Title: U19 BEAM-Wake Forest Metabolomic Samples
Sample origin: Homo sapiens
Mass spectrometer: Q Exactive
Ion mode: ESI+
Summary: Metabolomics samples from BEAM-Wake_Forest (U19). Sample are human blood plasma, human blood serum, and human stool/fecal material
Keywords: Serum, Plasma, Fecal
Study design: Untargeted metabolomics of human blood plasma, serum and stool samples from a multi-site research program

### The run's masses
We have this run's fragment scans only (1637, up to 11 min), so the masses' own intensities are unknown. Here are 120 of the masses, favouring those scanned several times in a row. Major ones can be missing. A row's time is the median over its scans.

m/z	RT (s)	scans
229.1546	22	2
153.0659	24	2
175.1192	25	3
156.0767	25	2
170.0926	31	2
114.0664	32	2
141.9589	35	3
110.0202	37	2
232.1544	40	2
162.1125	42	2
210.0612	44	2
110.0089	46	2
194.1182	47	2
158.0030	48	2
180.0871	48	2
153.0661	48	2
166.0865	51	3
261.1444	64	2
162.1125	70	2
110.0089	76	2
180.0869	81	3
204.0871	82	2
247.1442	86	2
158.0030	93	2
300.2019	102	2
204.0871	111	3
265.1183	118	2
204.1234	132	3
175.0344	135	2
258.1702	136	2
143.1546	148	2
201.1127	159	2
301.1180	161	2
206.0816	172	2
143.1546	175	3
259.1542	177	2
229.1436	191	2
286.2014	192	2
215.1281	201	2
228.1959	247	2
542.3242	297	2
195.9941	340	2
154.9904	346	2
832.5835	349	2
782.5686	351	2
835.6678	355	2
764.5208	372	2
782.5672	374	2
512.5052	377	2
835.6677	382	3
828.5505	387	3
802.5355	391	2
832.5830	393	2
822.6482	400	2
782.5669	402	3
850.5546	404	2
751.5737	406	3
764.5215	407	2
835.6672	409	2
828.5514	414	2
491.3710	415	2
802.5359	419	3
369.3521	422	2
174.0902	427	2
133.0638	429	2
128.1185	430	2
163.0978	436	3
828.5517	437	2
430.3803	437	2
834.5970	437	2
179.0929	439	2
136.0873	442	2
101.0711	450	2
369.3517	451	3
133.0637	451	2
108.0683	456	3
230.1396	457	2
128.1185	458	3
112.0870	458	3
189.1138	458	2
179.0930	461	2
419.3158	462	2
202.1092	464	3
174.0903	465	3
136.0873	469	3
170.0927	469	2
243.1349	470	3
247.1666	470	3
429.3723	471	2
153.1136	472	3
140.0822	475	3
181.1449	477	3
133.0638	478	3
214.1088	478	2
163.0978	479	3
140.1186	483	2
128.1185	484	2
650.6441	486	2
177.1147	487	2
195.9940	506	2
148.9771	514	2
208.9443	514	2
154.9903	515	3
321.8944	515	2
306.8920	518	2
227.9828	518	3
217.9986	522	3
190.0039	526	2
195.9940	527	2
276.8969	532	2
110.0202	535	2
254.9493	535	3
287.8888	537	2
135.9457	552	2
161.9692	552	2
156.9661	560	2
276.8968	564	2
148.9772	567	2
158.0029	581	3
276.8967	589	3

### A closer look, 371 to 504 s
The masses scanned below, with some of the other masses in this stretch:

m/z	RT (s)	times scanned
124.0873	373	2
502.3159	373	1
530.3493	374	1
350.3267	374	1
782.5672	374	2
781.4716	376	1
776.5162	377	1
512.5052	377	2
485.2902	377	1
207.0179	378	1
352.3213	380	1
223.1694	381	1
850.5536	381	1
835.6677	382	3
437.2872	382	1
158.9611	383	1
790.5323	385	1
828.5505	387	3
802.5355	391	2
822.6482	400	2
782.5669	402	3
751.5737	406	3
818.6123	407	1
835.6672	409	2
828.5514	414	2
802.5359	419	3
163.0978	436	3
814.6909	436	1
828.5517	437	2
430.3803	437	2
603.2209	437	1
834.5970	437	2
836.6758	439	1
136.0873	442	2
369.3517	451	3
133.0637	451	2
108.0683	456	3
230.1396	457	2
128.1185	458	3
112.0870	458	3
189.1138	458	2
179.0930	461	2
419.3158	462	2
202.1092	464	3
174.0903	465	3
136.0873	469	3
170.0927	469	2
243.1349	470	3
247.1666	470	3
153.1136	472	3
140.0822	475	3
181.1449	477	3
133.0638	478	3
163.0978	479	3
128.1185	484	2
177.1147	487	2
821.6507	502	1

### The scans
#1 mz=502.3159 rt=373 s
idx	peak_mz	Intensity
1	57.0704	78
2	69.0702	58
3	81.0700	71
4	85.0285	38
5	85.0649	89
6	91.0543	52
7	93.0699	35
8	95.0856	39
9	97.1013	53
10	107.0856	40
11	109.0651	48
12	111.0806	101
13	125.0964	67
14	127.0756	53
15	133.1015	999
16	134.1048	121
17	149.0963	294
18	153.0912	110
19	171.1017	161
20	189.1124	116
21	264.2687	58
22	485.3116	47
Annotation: Likely CCCc1ccc(C2OC(C(O)CO)C3OC(c4ccc(CCC)cc4)OC(CCC)C3O2)cc1 (C29H40O6, [M+NH4]+).
Assigned peaks:
57.0704: C4H9+
69.0702: C5H9+
81.0700: C6H9+
85.0649: C5H9O+
91.0543: C7H7+ benzyl/tropylium
97.1013: C7H13+
109.0651: C7H9O+
111.0806: C7H11O+
125.0964: C8H13O+
127.0756: C7H11O2+
133.1015: C10H13+
149.0963: C10H13O+
153.0912: C9H13O2+
171.1017: C9H15O3+
189.1124: C9H17O4+
264.2687: C18H34N+
Ranked candidates for C29H40O6 [M+NH4]+:
CCCc1ccc(C2OC(C(O)CO)C3OC(c4ccc(CCC)cc4)OC(CCC)C3O2)cc1 0.80
other 0.20

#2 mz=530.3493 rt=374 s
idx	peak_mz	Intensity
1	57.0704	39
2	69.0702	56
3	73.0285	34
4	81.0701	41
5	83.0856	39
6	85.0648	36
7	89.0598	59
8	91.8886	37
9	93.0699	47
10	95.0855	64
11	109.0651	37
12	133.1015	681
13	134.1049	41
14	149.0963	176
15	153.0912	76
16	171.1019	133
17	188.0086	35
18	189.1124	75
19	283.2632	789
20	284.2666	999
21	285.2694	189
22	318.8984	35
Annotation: Tentative composition C31H48NO6+. A better scan would help confirm this.
Assigned peaks:
69.0702: C5H9+
81.0701: C6H9+
93.0699: C7H9+
95.0855: C7H11+
133.1015: C10H13+
149.0963: C10H13O+
153.0912: C9H13O2+
171.1019: C9H15O3+
189.1124: C9H17O4+
283.2632: C18H35O2+

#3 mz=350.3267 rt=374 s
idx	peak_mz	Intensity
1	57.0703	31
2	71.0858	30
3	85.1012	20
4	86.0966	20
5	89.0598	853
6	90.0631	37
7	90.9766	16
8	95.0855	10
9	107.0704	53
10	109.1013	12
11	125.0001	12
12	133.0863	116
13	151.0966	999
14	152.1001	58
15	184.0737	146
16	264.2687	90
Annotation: [M+NH4]+ of C19H40O4; a weak lead is 2-[2-(2-tridecoxyethoxy)ethoxy]ethanol, CCCCCCCCCCCCCOCCOCCOCCO or something close to it.
Assigned peaks:
107.0704: C4H11O3+
151.0966: C6H15O4+
264.2687: C18H34N+

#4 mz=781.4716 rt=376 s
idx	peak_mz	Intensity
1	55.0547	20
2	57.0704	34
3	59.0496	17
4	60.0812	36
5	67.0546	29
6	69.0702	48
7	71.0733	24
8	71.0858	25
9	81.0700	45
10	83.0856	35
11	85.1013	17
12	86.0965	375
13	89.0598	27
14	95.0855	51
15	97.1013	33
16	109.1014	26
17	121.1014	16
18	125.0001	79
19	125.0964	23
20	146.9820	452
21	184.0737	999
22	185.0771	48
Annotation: Fragments with one fitting formula: 95.0855 C7H11+, 86.0965 C5H12N+.

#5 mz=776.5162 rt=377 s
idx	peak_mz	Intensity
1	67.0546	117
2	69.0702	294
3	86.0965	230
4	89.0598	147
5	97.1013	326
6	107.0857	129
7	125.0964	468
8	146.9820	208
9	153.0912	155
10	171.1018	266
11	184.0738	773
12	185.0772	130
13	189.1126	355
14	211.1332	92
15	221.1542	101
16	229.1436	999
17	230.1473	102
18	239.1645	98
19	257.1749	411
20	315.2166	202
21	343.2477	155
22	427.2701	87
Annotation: Fragments with one fitting formula: 171.1018 C9H15O3+, 153.0912 C9H13O2+, 125.0964 C8H13O+, 107.0857 C8H11+, 97.1013 C7H13+, 89.0598 C4H9O2+, 86.0965 C5H12N+, 69.0702 C5H9+, 67.0546 C5H7+.

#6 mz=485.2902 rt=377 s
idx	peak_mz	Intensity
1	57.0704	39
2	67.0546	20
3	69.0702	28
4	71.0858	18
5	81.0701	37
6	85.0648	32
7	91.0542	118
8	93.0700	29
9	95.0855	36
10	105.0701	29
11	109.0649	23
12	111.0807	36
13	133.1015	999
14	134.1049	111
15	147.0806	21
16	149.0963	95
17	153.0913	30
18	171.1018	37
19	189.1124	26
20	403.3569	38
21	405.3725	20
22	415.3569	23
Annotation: Appears at about the same time as scan 1, and together they fit one molecule, C29H40O6, as [M+NH4]+ there and [M+H]+ here. Likely CCCc1ccc(C2OC(C(O)CO)C3OC(c4ccc(CCC)cc4)OC(CCC)C3O2)cc1 (C29H40O6, [M+H]+). Class: Benzene and substituted derivatives.
Assigned peaks:
91.0542: C7H7+ benzyl/tropylium
133.1015: C10H13+
149.0963: C10H13O+
Ranked candidates for C29H40O6 [M+H]+:
CCCc1ccc(C2OC(C(O)CO)C3OC(c4ccc(CCC)cc4)OC(CCC)C3O2)cc1 0.73
other 0.27

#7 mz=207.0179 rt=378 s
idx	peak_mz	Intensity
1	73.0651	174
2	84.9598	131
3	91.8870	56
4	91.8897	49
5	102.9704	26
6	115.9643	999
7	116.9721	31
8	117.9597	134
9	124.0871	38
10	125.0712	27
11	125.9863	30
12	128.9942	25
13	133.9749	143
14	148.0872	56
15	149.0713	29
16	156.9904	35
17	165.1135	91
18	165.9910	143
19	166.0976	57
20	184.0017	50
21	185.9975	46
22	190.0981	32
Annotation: Likely inorganic or metal-containing ion. A better scan would help confirm this.

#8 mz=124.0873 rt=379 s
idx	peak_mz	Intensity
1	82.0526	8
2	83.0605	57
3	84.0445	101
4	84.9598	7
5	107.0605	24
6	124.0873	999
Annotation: Composition C6H10N3+; not identified further.

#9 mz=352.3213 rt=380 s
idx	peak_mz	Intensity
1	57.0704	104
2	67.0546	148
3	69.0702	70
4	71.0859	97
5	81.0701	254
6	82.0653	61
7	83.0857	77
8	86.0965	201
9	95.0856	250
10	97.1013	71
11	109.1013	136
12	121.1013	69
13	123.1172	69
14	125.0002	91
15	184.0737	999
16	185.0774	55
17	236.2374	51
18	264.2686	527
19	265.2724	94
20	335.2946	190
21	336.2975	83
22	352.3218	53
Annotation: Losses from the precursor: NH3 to 335.2946. Fragments with one fitting formula: 123.1172 C9H15+, 121.1013 C9H13+, 109.1013 C8H13+, 97.1013 C7H13+, 95.0856 C7H11+, 86.0965 C5H12N+, 83.0857 C6H11+, 82.0653 C5H8N+, 81.0701 C6H9+, 71.0859 C5H11+, 69.0702 C5H9+, 67.0546 C5H7+, 57.0704 C4H9+.

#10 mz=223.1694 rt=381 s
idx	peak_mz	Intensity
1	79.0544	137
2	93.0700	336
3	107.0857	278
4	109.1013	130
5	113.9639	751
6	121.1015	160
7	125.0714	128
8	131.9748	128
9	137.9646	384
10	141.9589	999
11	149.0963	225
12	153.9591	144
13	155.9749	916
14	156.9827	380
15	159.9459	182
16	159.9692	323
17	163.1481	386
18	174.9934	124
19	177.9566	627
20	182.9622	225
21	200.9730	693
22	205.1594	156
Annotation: Likely formula C14H22O2 ([M+H]+, ion C14H23O2+). Some main peaks are unassigned, so the spectrum may be mixed.

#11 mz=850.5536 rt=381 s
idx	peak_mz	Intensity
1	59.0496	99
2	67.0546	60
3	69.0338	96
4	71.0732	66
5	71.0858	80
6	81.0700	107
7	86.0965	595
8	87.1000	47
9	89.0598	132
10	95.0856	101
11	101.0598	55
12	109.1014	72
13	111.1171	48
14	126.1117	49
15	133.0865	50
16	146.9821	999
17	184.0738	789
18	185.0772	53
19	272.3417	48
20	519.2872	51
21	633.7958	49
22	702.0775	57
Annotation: Fragments with one fitting formula: 133.0865 C6H13O3+, 109.1014 C8H13+, 101.0598 C5H9O2+, 95.0856 C7H11+, 89.0598 C4H9O2+, 86.0965 C5H12N+, 81.0700 C6H9+, 71.0858 C5H11+, 69.0338 C4H5O+, 67.0546 C5H7+, 59.0496 C3H7O+.

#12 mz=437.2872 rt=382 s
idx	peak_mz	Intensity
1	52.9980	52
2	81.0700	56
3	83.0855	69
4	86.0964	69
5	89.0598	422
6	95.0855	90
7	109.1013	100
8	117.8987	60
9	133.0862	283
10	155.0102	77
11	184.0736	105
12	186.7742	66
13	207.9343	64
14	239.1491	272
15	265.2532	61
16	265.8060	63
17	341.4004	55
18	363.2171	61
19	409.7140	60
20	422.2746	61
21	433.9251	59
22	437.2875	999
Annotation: Fragments with one fitting formula: 133.0862 C6H13O3+, 109.1013 C8H13+, 95.0855 C7H11+, 89.0598 C4H9O2+, 86.0964 C5H12N+, 83.0855 C6H11+, 81.0700 C6H9+.

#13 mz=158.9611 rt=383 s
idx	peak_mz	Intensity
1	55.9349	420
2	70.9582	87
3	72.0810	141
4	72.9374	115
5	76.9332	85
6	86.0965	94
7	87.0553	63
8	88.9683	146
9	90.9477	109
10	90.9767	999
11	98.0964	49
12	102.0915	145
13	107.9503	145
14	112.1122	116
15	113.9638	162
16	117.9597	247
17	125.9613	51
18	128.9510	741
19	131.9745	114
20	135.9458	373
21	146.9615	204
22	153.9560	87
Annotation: Likely inorganic or metal-containing ion.

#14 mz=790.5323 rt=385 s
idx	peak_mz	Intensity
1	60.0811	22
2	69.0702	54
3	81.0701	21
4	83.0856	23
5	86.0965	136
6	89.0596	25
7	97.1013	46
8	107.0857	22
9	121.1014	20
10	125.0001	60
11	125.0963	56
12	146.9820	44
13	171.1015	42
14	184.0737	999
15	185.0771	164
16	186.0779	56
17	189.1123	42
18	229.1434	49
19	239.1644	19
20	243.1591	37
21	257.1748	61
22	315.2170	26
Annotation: Fragments with one fitting formula: 125.0963 C8H13O+, 86.0965 C5H12N+, 69.0702 C5H9+.

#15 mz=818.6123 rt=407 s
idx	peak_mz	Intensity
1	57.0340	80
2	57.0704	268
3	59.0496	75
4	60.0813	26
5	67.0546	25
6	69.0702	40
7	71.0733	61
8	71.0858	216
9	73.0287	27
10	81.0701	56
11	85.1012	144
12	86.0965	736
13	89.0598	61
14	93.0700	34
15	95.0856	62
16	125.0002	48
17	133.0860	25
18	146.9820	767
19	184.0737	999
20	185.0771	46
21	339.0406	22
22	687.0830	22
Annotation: Fragments with one fitting formula: 95.0856 C7H11+, 89.0598 C4H9O2+, 86.0965 C5H12N+, 85.1012 C6H13+, 81.0701 C6H9+, 71.0858 C5H11+, 59.0496 C3H7O+, 57.0704 C4H9+, 57.0340 C3H5O+.

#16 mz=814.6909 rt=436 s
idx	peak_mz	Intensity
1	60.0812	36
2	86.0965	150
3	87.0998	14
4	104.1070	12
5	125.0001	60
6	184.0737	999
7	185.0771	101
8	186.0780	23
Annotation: Lipid SM 42:2;O2 (C47H93N2O6P, [M+H]+); chains and positions are not fixed. The selected precursor is its M+1 isotope peak.

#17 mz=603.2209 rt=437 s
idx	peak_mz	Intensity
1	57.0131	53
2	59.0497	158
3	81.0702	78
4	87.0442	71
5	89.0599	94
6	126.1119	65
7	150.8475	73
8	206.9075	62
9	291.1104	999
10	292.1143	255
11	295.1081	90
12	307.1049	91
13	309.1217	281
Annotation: Fragments with one fitting formula: 89.0599 C4H9O2+, 87.0442 C4H7O2+, 81.0702 C6H9+, 59.0497 C3H7O+.

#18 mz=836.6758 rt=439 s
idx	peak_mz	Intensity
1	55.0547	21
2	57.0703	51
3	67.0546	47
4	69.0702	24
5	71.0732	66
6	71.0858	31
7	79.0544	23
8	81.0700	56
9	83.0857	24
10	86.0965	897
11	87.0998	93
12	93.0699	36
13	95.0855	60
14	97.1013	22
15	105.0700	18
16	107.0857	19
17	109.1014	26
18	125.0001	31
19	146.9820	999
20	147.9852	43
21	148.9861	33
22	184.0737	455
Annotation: Fragments with one fitting formula: 95.0855 C7H11+, 86.0965 C5H12N+, 81.0700 C6H9+, 57.0703 C4H9+.

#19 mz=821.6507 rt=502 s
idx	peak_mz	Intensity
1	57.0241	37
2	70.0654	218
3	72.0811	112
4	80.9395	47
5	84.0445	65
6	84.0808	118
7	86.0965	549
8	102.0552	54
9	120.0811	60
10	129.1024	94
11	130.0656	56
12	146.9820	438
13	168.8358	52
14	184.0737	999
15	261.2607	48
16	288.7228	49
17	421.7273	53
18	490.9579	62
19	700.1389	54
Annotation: Tentative composition C46H91N2NaO6P+. The call may need more than this one scan.
Assigned peaks:
70.0654: C4H8N+
72.0811: C4H10N+
84.0445: C4H6NO+
84.0808: C5H10N+
86.0965: C5H12N+
102.0552: C4H8NO2+
120.0811: C8H10N+
129.1024: C6H13N2O+
130.0656: C9H8N+
146.9820: C2H5NaO4P+

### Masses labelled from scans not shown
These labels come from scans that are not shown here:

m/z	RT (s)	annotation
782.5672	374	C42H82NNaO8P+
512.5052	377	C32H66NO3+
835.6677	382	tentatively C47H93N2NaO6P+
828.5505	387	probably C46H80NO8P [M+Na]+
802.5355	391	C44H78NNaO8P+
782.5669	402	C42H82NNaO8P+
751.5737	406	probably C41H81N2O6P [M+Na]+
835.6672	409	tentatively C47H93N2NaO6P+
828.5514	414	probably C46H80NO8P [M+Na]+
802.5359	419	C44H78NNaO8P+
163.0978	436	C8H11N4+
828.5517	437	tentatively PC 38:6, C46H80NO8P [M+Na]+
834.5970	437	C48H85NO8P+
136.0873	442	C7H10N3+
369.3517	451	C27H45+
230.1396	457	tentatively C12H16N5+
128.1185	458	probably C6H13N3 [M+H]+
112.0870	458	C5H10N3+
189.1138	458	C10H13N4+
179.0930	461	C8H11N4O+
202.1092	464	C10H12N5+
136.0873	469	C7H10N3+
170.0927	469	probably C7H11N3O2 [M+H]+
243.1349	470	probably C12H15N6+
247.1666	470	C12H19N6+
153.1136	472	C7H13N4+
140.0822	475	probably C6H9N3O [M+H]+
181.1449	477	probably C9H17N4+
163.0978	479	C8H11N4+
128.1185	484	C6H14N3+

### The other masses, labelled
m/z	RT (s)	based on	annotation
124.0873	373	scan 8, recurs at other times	probably C6H10N3+ (perhaps background, or a peak's tail)
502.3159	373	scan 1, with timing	probably [M+NH4]+ of the molecule that gives 485.2902 (C29H40O6)
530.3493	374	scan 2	tentatively C31H48NO6+
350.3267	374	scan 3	tentatively 2-[2-(2-tridecoxyethoxy)ethoxy]ethanol or an isomer, C19H40O4 [M+NH4]+, usually a lab contaminant
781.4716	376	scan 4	unknown
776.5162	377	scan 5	unknown
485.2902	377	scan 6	likely CCCc1ccc(C2OC(C(O)CO)C3OC(c4ccc(CCC)cc4)OC(CCC)C3O2)cc1, C29H40O6 [M+H]+
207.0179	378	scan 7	probably an inorganic or metal-containing ion
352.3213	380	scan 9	unknown
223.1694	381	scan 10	probably C14H22O2 [M+H]+ (the spectrum may be mixed)
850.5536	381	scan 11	unknown
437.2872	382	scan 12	unknown
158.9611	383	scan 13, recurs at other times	probably an inorganic or metal-containing ion (perhaps background, or a peak's tail)
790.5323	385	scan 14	unknown
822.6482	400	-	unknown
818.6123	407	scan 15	unknown
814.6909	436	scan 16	perhaps an isotope peak of C47H94N2O6P+
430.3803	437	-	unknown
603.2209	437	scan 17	unknown
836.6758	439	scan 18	unknown
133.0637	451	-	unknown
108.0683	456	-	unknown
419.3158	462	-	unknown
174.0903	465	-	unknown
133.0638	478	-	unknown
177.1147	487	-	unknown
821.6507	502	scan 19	tentatively C46H91N2NaO6P+

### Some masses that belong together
- At 377 s, 2 masses probably come from one molecule, likely CCCc1ccc(C2OC(C(O)CO)C3OC(c4ccc(CCC)cc4)OC(CCC)C3O2)cc1 (C29H40O6): 485.2902 [M+H]+ and 502.3159 [M+NH4]+.